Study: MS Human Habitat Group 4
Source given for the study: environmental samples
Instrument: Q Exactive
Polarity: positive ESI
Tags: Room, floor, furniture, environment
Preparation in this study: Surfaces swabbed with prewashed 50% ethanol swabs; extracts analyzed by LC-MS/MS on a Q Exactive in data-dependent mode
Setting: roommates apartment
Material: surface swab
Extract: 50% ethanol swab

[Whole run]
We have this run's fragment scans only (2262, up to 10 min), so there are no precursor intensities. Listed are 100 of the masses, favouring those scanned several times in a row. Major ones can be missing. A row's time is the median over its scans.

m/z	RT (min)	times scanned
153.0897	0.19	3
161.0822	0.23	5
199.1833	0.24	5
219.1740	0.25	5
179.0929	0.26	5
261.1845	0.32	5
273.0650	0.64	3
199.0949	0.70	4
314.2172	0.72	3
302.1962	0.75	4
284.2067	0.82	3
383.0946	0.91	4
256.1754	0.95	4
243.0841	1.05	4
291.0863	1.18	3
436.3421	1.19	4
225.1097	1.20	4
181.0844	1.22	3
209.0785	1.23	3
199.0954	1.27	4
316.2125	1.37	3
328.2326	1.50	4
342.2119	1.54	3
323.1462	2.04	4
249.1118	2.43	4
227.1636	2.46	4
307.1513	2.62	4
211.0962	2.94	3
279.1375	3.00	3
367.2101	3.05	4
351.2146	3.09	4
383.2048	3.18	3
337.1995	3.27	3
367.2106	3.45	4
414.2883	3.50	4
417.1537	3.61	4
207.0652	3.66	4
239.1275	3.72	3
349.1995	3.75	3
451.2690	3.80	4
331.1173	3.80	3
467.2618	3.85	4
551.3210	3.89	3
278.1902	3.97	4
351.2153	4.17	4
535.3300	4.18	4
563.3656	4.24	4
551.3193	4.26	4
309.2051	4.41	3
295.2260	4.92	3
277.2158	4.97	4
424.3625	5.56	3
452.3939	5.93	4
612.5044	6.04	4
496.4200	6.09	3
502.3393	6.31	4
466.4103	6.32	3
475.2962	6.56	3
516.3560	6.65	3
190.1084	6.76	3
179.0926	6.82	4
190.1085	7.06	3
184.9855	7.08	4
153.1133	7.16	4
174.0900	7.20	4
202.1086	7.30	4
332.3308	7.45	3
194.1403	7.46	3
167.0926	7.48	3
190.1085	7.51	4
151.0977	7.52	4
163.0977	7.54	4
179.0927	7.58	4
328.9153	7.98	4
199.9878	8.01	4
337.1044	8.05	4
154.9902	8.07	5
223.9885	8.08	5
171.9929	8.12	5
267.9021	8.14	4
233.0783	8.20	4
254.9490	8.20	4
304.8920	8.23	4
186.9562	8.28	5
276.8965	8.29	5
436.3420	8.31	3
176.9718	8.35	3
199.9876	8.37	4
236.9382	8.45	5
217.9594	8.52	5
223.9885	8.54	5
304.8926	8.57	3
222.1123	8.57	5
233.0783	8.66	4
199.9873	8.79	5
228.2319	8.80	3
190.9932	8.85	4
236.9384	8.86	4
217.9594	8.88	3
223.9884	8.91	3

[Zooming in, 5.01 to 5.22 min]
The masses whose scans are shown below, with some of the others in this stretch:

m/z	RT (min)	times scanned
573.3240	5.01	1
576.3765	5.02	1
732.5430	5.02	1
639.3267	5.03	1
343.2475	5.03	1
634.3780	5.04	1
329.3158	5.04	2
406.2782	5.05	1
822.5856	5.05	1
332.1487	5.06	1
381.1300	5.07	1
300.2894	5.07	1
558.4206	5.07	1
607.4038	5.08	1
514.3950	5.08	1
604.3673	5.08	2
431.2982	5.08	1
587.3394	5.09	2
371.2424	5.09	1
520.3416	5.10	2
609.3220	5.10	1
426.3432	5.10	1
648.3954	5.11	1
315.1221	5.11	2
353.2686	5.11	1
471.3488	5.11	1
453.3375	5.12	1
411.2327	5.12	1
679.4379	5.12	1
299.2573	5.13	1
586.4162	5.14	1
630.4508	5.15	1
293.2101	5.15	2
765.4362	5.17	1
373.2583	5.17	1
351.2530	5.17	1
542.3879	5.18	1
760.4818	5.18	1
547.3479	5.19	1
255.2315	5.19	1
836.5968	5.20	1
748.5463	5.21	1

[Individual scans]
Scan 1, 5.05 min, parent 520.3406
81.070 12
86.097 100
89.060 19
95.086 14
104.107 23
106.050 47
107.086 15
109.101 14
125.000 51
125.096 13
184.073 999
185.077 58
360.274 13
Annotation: Lipid: LPC 18:2 (C26H50NO7P, [M+H]+).
Peaks:
  86.097 C5H12N+
  106.050 C3H8NO3+
  125.000 C2H6O4P+
  184.073 C5H15NO4P+

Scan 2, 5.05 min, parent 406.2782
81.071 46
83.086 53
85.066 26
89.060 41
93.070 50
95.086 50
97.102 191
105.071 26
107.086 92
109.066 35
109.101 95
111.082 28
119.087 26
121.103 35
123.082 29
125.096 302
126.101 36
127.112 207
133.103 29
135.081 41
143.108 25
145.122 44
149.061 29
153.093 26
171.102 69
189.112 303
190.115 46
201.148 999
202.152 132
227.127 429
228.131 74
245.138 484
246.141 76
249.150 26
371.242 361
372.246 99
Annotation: Tentative composition C20H40NO7+.
Peaks:
  83.086 C6H11+
  89.060 C4H9O2+
  93.070 C7H9+
  95.086 C7H11+
  97.102 C7H13+
  107.086 C8H11+
  109.101 C8H13+
  125.096 C8H13O+
  127.112 C8H15O+
  135.081 C9H11O+
  145.122 C8H17O2+
  171.102 C9H15O3+
  189.112 C9H17O4+
  201.148 C11H21O3+
  245.138 C12H21O5+ (C8H19NO2 lost)
  371.242 C20H35O6+ (H2O + NH3 lost)

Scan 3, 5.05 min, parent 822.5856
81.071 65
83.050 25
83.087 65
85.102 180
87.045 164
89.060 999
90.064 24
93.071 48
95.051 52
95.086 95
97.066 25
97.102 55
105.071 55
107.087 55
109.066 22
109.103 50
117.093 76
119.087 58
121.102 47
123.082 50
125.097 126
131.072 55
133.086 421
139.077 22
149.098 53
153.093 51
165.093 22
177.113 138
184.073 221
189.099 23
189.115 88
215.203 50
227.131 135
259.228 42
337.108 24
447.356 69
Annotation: Small ions: 125.097 C8H13O+, 95.086 C7H11+, 89.060 C4H9O2+, 87.045 C4H7O2+, 85.102 C6H13+.

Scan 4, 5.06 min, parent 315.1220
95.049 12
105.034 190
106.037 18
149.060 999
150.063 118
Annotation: Likely Diethylene glycol dibenzoate, O=C(OCCOCCOC(=O)c1ccccc1)c1ccccc1 or a close isomer (C18H18O5, [M+H]+).
Peaks:
  105.034 C7H5O+
  149.060 C9H9O2+ (C9H10O3 lost)
Structure candidates for C18H18O5 [M+H]+, most likely first:
  Diethylene glycol dibenzoate, O=C(OCCOCCOC(=O)c1ccccc1)c1ccccc1: 42%
  none of these: 58%

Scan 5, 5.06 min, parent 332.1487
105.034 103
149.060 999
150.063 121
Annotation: Comes out with scan 4, and together they fit one molecule, C18H18O5, as [M+H]+ there and [M+NH4]+ here. C18H18O5, seen as [M+NH4]+; assigned to Diethylene glycol dibenzoate, O=C(OCCOCCOC(=O)c1ccccc1)c1ccccc1. Likely class: Benzene and substituted derivatives.
Peaks:
  105.034 C7H5O+ benzoyl
  149.060 C9H9O2+ (C9H13NO3 lost)
Structure candidates for C18H18O5 [M+NH4]+, most likely first:
  Diethylene glycol dibenzoate, O=C(OCCOCCOC(=O)c1ccccc1)c1ccccc1: 97%
  none of these: 3%

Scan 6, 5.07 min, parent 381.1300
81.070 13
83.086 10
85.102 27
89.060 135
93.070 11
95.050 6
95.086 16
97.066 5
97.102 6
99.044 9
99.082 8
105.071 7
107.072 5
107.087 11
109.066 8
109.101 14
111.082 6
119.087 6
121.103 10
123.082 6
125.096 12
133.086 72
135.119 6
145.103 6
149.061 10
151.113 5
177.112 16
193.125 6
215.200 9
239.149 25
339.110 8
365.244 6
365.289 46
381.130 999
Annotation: [M+Na]+ of C20H22O6; best candidate, uncertain: Triethylene glycol dibenzoate, O=C(OCCOCCOCCOC(=O)c1ccccc1)c1ccccc1. This ion alone may not settle the call.
Peaks:
  81.070 C6H9+
  83.086 C6H11+
  85.102 C6H13+
  89.060 C4H9O2+
  93.070 C7H9+
  95.086 C7H11+
  99.044 C5H7O2+
  109.101 C8H13+
  125.096 C8H13O+
  177.112 C8H17O4+
  381.130 precursor

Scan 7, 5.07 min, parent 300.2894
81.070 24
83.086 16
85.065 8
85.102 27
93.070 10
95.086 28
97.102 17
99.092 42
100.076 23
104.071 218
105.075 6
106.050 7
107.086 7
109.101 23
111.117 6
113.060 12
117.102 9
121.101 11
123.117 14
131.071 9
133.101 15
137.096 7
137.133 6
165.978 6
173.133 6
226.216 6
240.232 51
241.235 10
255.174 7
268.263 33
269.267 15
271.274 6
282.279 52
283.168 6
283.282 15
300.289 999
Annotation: The ion is C18H38NO2+.
Peaks:
  81.070 C6H9+
  83.086 C6H11+
  85.102 C6H13+
  93.070 C7H9+
  95.086 C7H11+
  97.102 C7H13+
  100.076 C5H10NO+
  104.071 C4H10NO2+ (C14H28 lost)
  109.101 C8H13+
  113.060 C6H9O2+
  121.101 C9H13+
  123.117 C9H15+
  240.232 C15H30NO+ (C3H8O lost)
  268.263 C17H34NO+ (CH4O lost)
  282.279 C18H36NO+ (H2O lost)
  300.289 precursor

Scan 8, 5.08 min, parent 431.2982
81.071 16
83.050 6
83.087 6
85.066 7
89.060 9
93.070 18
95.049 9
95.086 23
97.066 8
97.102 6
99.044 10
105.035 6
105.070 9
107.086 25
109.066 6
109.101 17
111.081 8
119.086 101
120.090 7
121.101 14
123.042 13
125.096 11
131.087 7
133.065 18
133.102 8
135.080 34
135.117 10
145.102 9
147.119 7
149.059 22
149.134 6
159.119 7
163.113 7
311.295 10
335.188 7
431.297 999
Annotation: Tentative composition C21H44NaO7+. This ion alone may not settle the call.
Peaks:
  81.071 C6H9+
  89.060 C4H9O2+
  93.070 C7H9+
  95.049 C6H7O+
  95.086 C7H11+
  99.044 C5H7O2+
  105.070 C8H9+
  107.086 C8H11+
  109.101 C8H13+
  111.081 C7H11O+
  119.086 C9H11+
  121.101 C9H13+
  125.096 C8H13O+
  133.065 C9H9O+
  135.080 C9H11O+
  135.117 C10H15+
  145.102 C11H13+
  149.059 C9H9O2+
  311.295 C20H39O2+
  431.297 precursor

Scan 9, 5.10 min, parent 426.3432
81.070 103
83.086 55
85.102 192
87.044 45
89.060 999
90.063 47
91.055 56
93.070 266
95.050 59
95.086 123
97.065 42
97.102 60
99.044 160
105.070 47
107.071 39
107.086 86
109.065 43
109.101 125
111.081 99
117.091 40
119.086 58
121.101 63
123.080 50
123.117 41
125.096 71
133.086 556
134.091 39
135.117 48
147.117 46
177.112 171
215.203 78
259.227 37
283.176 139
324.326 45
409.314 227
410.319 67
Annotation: Ion C21H48NO7+, likely [M+NH4]+ of C21H44O7; structure open. Likely class: Organooxygen compounds.
Peaks:
  81.070 C6H9+
  83.086 C6H11+
  85.102 C6H13+
  87.044 C4H7O2+
  89.060 C4H9O2+
  91.055 C7H7+
  93.070 C7H9+
  95.050 C6H7O+
  95.086 C7H11+
  97.065 C6H9O+
  97.102 C7H13+
  99.044 C5H7O2+
  105.070 C8H9+
  107.086 C8H11+
  109.065 C7H9O+
  109.101 C8H13+
  111.081 C7H11O+
  119.086 C9H11+
  121.101 C9H13+
  123.080 C8H11O+
  123.117 C9H15+
  125.096 C8H13O+
  135.117 C10H15+
  147.117 C11H15+
  177.112 C8H17O4+
  283.176 C12H27O7+ (C9H21N lost)
Structure candidates for C21H44O7 [M+NH4]+, most likely first:
  CCCCCCCCCOCCOCCOCCOCCOCCOCCO: 49%
  none of these: 51%

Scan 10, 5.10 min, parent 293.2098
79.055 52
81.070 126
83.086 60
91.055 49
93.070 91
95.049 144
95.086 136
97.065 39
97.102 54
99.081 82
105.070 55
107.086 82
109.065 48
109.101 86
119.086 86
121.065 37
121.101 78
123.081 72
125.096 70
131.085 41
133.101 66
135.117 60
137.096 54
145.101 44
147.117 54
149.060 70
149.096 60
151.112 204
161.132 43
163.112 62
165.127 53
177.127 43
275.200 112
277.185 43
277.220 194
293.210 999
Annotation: The ion is C18H29O3+. Likely class: Fatty Acyls.
Peaks:
  79.055 C6H7+
  81.070 C6H9+
  83.086 C6H11+
  91.055 C7H7+
  93.070 C7H9+
  95.049 C6H7O+ (C12H22O2 lost)
  95.086 C7H11+ (C11H18O3 lost)
  97.065 C6H9O+ (C12H20O2 lost)
  97.102 C7H13+ (C11H16O3 lost)
  99.081 C6H11O+ (C12H18O2 lost)
  105.070 C8H9+ (C10H20O3 lost)
  107.086 C8H11+ (C10H18O3 lost)
  109.065 C7H9O+ (C11H20O2 lost)
  109.101 C8H13+ (C10H16O3 lost)
  119.086 C9H11+ (C9H18O3 lost)
  121.065 C8H9O+ (C10H20O2 lost)
  121.101 C9H13+ (C9H16O3 lost)
  123.081 C8H11O+ (C10H18O2 lost)
  125.096 C8H13O+ (C10H16O2 lost)
  131.085 C10H11+ (C8H18O3 lost)
  135.117 C10H15+ (C8H14O3 lost)
  137.096 C9H13O+ (C9H16O2 lost)
  145.101 C11H13+ (C7H16O3 lost)
  147.117 C11H15+ (C7H14O3 lost)
  149.060 C9H9O2+ (C9H20O lost)
  149.096 C10H13O+ (C8H16O2 lost)
  151.112 C10H15O+ (C8H14O2 lost)
  161.132 C12H17+ (C6H12O3 lost)
  163.112 C11H15O+ (C7H14O2 lost)
  165.127 C11H17O+ (C7H12O2 lost)
  177.127 C12H17O+ (C6H12O2 lost)
  275.200 C18H27O2+ (H2O lost)
  293.210 precursor

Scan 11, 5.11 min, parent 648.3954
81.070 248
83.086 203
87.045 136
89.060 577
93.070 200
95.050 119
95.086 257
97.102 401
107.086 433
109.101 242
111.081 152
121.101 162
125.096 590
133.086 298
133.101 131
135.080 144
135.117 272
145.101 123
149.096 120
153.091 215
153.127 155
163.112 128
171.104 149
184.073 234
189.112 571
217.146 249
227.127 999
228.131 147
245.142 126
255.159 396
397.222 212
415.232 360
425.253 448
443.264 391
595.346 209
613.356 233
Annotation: The ion is C32H58NO12+. Likely class: Glycerolipids.
Peaks:
  81.070 C6H9+
  83.086 C6H11+
  87.045 C4H7O2+
  89.060 C4H9O2+
  93.070 C7H9+
  95.050 C6H7O+
  95.086 C7H11+
  97.102 C7H13+
  107.086 C8H11+
  109.101 C8H13+
  111.081 C7H11O+
  121.101 C9H13+
  125.096 C8H13O+
  135.080 C9H11O+
  135.117 C10H15+
  145.101 C11H13+
  149.096 C10H13O+
  153.091 C9H13O2+
  153.127 C10H17O+
  163.112 C11H15O+
  171.104 C12H13N+•
  189.112 C9H17O4+
  217.146 C14H19NO+•
  227.127 C12H19O4+
  245.142 C15H19NO2+•
  255.159 C14H23O4+
  397.222 C21H33O7+
  415.232 C21H35O8+
  425.253 C23H37O7+
  443.264 C23H39O8+
  595.346 C32H51O10+ (2 H2O + NH3 lost)

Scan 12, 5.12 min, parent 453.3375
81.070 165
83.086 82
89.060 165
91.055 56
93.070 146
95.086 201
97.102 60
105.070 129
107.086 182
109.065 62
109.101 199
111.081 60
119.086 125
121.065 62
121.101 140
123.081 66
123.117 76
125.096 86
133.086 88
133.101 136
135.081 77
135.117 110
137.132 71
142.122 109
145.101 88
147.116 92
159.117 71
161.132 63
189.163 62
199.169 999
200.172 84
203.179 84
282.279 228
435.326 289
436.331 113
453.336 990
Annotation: The ion is C30H45O3+.
Peaks:
  81.070 C6H9+
  83.086 C6H11+
  91.055 C7H7+
  93.070 C7H9+
  95.086 C7H11+
  97.102 C7H13+
  105.070 C8H9+
  107.086 C8H11+
  109.065 C7H9O+
  109.101 C8H13+
  111.081 C7H11O+
  119.086 C9H11+
  121.065 C8H9O+
  121.101 C9H13+
  123.081 C8H11O+
  123.117 C9H15+
  125.096 C8H13O+
  135.081 C9H11O+
  135.117 C10H15+
  137.132 C10H17+
  145.101 C11H13+
  147.116 C11H15+
  159.117 C12H15+
  161.132 C12H17+
  189.163 C14H21+
  199.169 C12H23O2+
  203.179 C15H23+
  435.326 C30H43O2+ (H2O lost)
  453.336 precursor

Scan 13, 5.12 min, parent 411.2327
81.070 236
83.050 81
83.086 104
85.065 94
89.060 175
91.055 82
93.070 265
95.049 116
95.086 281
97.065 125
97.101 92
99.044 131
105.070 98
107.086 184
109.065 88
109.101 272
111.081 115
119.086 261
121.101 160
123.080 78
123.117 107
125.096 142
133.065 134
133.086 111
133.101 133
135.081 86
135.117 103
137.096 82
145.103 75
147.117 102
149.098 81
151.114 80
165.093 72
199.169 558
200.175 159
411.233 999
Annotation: Small ions: 147.117 C11H15+, 137.096 C9H13O+, 135.117 C10H15+, 135.081 C9H11O+, 125.096 C8H13O+, 123.117 C9H15+, 121.101 C9H13+, 119.086 C9H11+, 111.081 C7H11O+, 109.101 C8H13+, 109.065 C7H9O+, 107.086 C8H11+, 105.070 C8H9+, 99.044 C5H7O2+, 97.101 C7H13+, 97.065 C6H9O+, 95.086 C7H11+, 95.049 C6H7O+, 93.070 C7H9+, 91.055 C7H7+, 89.060 C4H9O2+, 85.065 C5H9O+, 83.086 C6H11+, 83.050 C5H7O+, 81.070 C6H9+.

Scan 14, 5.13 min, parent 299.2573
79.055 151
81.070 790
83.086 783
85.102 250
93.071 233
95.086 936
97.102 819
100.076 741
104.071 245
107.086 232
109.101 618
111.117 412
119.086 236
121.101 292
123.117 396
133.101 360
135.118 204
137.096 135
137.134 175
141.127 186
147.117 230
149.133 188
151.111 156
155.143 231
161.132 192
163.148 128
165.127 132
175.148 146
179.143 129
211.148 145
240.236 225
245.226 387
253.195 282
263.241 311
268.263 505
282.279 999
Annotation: Ion C18H35O3+, likely [M+H]+ of C18H34O3; structure open. Likely class: Fatty Acyls.
Peaks:
  81.070 C6H9+
  83.086 C6H11+
  95.086 C7H11+
  97.102 C7H13+
  107.086 C8H11+
  109.101 C8H13+ (C10H22O3 lost)
  111.117 C8H15+ (C10H20O3 lost)
  119.086 C9H11+
  121.101 C9H13+
  123.117 C9H15+ (C9H20O3 lost)
  137.096 C9H13O+
  141.127 C9H17O+ (C9H18O2 lost)
  147.117 C11H15+
  149.133 C11H17+
  151.111 C10H15O+
  155.143 C10H19O+ (C8H16O2 lost)
  161.132 C12H17+
  163.148 C12H19+
  245.226 C18H29+ (3 H2O lost)
Structure candidates for C18H34O3 [M+H]+, most likely first:
  9-Oxooctadecanoic acid, CCCCCCCCCC(=O)CCCCCCCC(=O)O: 46%
  10-Oxooctadecanoic acid, CCCCCCCCC(=O)CCCCCCCCC(=O)O: 5%
  FA 18:1+1O, CCCCCCCCC1OC1CCCCCCCC(=O)O: 4%
  none of these: 45%

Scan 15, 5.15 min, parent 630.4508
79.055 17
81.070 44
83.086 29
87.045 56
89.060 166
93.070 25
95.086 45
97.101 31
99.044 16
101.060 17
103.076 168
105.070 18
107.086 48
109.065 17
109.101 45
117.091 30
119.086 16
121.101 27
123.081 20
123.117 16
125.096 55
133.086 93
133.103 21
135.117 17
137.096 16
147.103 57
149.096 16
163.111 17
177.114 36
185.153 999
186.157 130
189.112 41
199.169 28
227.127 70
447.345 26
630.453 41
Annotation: Formula candidates: C41H60NO4+ 0.54. Under C41H60NO4+: fragment formulas: 189.112 C9H17O4+, 185.153 C11H21O2+, 125.096 C8H13O+, 109.101 C8H13+, 107.086 C8H11+, 103.076 C5H11O2+, 95.086 C7H11+, 87.045 C4H7O2+, 81.070 C6H9+.

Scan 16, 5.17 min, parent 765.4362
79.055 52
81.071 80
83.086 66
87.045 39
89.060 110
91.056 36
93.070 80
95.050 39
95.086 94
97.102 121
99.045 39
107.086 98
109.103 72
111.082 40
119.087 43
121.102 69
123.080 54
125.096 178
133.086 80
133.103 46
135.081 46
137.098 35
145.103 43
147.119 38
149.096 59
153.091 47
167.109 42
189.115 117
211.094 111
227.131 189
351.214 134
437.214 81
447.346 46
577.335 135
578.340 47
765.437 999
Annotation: Ion C39H66NaO13+, likely [M+Na]+ of C39H66O13; structure open. This ion alone may not settle the call.
Peaks:
  79.055 C6H7+
  83.086 C6H11+
  89.060 C4H9O2+
  93.070 C7H9+
  95.086 C7H11+
  97.102 C7H13+
  107.086 C8H11+
  121.102 C9H13+
  123.080 C8H11O+
  125.096 C8H13O+
  135.081 C9H11O+
  149.096 C10H13O+
  153.091 C9H13O2+
  211.094 C9H16NaO4+
  351.214 C18H32NaO5+
  437.214 C21H34NaO8+
  577.335 C30H50NaO9+ (C9H16O4 lost)
  765.437 precursor

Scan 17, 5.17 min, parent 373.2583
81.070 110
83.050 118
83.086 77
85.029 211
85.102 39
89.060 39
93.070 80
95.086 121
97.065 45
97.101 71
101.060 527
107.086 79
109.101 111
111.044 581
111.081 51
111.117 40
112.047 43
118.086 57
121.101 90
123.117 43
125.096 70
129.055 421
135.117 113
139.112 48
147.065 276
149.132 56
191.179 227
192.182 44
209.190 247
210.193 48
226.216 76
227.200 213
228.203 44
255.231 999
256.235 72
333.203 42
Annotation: Ion C20H37O6+, likely [M+H]+ of C20H36O6; structure open.
Peaks:
  81.070 C6H9+
  83.050 C5H7O+
  83.086 C6H11+
  85.029 C4H5O2+
  93.070 C7H9+
  95.086 C7H11+
  97.065 C6H9O+
  97.101 C7H13+
  101.060 C5H9O2+
  107.086 C8H11+
  109.101 C8H13+
  111.044 C6H7O2+
  111.081 C7H11O+
  121.101 C9H13+
  123.117 C9H15+
  125.096 C8H13O+
  129.055 C6H9O3+
  135.117 C10H15+
  139.112 C9H15O+
  147.065 C6H11O4+
  149.132 C11H17+
  191.179 C14H23+ (C6H14O6 lost)
  209.190 C14H25O+ (C6H12O5 lost)
  227.200 C14H27O2+ (C6H10O4 lost)
  255.231 C16H31O2+ (C4H6O4 lost)

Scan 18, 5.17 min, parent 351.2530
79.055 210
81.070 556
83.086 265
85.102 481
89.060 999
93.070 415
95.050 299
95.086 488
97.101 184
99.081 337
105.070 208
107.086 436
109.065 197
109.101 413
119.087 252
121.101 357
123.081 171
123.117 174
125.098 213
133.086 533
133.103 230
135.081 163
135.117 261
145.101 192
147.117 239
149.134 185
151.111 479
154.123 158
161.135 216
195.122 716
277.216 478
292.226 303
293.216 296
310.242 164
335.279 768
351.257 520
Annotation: Small ions: 147.117 C11H15+, 145.101 C11H13+, 135.117 C10H15+, 135.081 C9H11O+, 123.117 C9H15+, 123.081 C8H11O+, 121.101 C9H13+, 109.101 C8H13+, 109.065 C7H9O+, 107.086 C8H11+, 105.070 C8H9+, 99.081 C6H11O+, 97.101 C7H13+, 95.086 C7H11+, 95.050 C6H7O+, 93.070 C7H9+, 89.060 C4H9O2+, 85.102 C6H13+, 83.086 C6H11+, 81.070 C6H9+, 79.055 C6H7+.

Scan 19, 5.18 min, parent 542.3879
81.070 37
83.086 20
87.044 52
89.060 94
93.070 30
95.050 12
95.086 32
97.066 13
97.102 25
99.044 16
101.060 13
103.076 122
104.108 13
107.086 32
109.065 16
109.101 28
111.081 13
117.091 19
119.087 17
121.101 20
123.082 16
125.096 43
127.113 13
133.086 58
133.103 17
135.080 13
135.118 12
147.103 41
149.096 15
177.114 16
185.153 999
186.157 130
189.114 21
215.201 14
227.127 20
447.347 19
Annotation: [M+NH4]+ of C26H52O10, probably CCCCCCCCC(=O)OCCOCCOCCOCCOCCOCCOCCOCCOC. Likely class: Fatty Acyls.
Peaks:
  87.044 C4H7O2+
  89.060 C4H9O2+
  103.076 C5H11O2+
  125.096 C8H13O+
  185.153 C11H21O2+
Structure candidates for C26H52O10 [M+NH4]+, most likely first:
  CCCCCCCCC(=O)OCCOCCOCCOCCOCCOCCOCCOCCOC: 72%
  none of these: 28%

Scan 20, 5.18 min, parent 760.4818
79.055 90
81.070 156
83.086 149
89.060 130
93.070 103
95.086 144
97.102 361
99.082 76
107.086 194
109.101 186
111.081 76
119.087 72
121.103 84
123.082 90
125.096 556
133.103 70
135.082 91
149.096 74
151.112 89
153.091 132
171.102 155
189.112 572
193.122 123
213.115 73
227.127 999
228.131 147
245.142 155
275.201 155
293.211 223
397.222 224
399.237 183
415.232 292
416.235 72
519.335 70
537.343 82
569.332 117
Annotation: Appears at about the same time as scan 16, and the two masses fit one molecule, C39H66O13, as [M+Na]+ there and [M+NH4]+ here. That would make the ion C39H70NO13+.
Peaks:
  79.055 C6H7+
  81.070 C6H9+
  83.086 C6H11+
  89.060 C4H9O2+
  93.070 C7H9+
  95.086 C7H11+
  97.102 C7H13+
  107.086 C8H11+
  109.101 C8H13+
  111.081 C7H11O+
  125.096 C8H13O+
  149.096 C10H13O+
  151.112 C10H15O+
  153.091 C9H13O2+
  171.102 C9H15O3+
  189.112 C9H17O4+
  193.122 C12H17O2+
  227.127 C12H19O4+
  245.142 C15H19NO2+•
  275.201 C18H27O2+
  293.211 C18H29O3+
  397.222 C21H33O7+
  399.237 C21H35O7+
  415.232 C21H35O8+
  537.343 C30H49O8+
  569.332 C30H49O10+ (C9H21NO3 lost)

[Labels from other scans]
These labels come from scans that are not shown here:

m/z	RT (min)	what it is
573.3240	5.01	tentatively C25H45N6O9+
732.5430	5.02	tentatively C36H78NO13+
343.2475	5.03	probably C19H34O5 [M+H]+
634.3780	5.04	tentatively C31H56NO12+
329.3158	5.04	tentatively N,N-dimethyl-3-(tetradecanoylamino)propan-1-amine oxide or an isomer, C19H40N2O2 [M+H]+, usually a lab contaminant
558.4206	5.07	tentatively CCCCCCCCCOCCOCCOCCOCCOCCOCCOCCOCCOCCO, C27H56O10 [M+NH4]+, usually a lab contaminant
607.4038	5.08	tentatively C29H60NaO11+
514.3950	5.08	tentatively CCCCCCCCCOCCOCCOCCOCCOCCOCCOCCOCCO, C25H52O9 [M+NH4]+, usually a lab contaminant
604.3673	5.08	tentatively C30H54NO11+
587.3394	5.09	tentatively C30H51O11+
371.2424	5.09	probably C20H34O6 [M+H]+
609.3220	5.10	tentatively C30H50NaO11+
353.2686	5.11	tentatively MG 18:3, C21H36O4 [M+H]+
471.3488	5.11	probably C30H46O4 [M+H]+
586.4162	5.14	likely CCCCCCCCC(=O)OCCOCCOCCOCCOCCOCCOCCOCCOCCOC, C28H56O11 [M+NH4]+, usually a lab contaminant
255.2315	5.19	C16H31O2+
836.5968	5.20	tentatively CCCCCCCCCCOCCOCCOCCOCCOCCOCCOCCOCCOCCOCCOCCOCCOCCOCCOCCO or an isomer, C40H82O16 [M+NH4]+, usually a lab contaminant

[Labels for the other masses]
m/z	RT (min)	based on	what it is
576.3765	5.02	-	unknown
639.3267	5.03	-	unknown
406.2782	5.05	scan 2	tentatively C20H40NO7+
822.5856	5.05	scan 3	unknown
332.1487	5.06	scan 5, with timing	probably [M+NH4]+ of the molecule that gives 315.1221 (likely Diethylene glycol dibenzoate or an isomer), usually a lab contaminant
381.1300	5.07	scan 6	tentatively Triethylene glycol dibenzoate, C20H22O6 [M+Na]+, usually a lab contaminant
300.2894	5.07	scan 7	C18H38NO2+
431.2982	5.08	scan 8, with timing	probably [M+Na]+ of the molecule that gives 426.3432 (C21H44O7)
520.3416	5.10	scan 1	LPC 18:2, C26H50NO7P [M+H]+
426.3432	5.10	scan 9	probably C21H44O7 [M+NH4]+
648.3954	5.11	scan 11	C32H58NO12+
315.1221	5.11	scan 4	likely Diethylene glycol dibenzoate or an isomer, C18H18O5 [M+H]+, usually a lab contaminant
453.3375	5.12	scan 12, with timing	probably [M+H-H2O]+ of the molecule that gives 471.3488 (C30H46O4)
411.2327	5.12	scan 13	unknown
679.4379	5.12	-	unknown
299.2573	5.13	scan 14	probably C18H34O3 [M+H]+
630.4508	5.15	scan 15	unknown
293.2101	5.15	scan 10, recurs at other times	C18H29O3+ (perhaps background, or a peak's tail)
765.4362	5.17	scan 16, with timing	probably [M+Na]+ of the molecule that gives 760.4818 (C39H66O13)
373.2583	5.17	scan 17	probably C20H36O6 [M+H]+
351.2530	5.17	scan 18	unknown
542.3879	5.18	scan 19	likely CCCCCCCCC(=O)OCCOCCOCCOCCOCCOCCOCCOCCOC, C26H52O10 [M+NH4]+, usually a lab contaminant
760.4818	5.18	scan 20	probably C39H66O13 [M+NH4]+
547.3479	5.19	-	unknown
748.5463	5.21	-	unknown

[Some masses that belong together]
- At 5.10 min, 2 masses probably come from one molecule, C21H44O7: 426.3432 [M+NH4]+ and 431.2982 [M+Na]+.
- At 5.11 min, 2 masses probably come from one molecule, likely Diethylene glycol dibenzoate or an isomer (C18H18O5), usually a lab contaminant: 315.1221 [M+H]+ and 332.1487 [M+NH4]+.
- At 5.11 min, 2 masses probably come from one molecule, C30H46O4: 471.3488 [M+H]+ and 453.3375 [M+H-H2O]+.
- At 5.18 min, 2 masses probably come from one molecule, C39H66O13: 760.4818 [M+NH4]+ and 765.4362 [M+Na]+.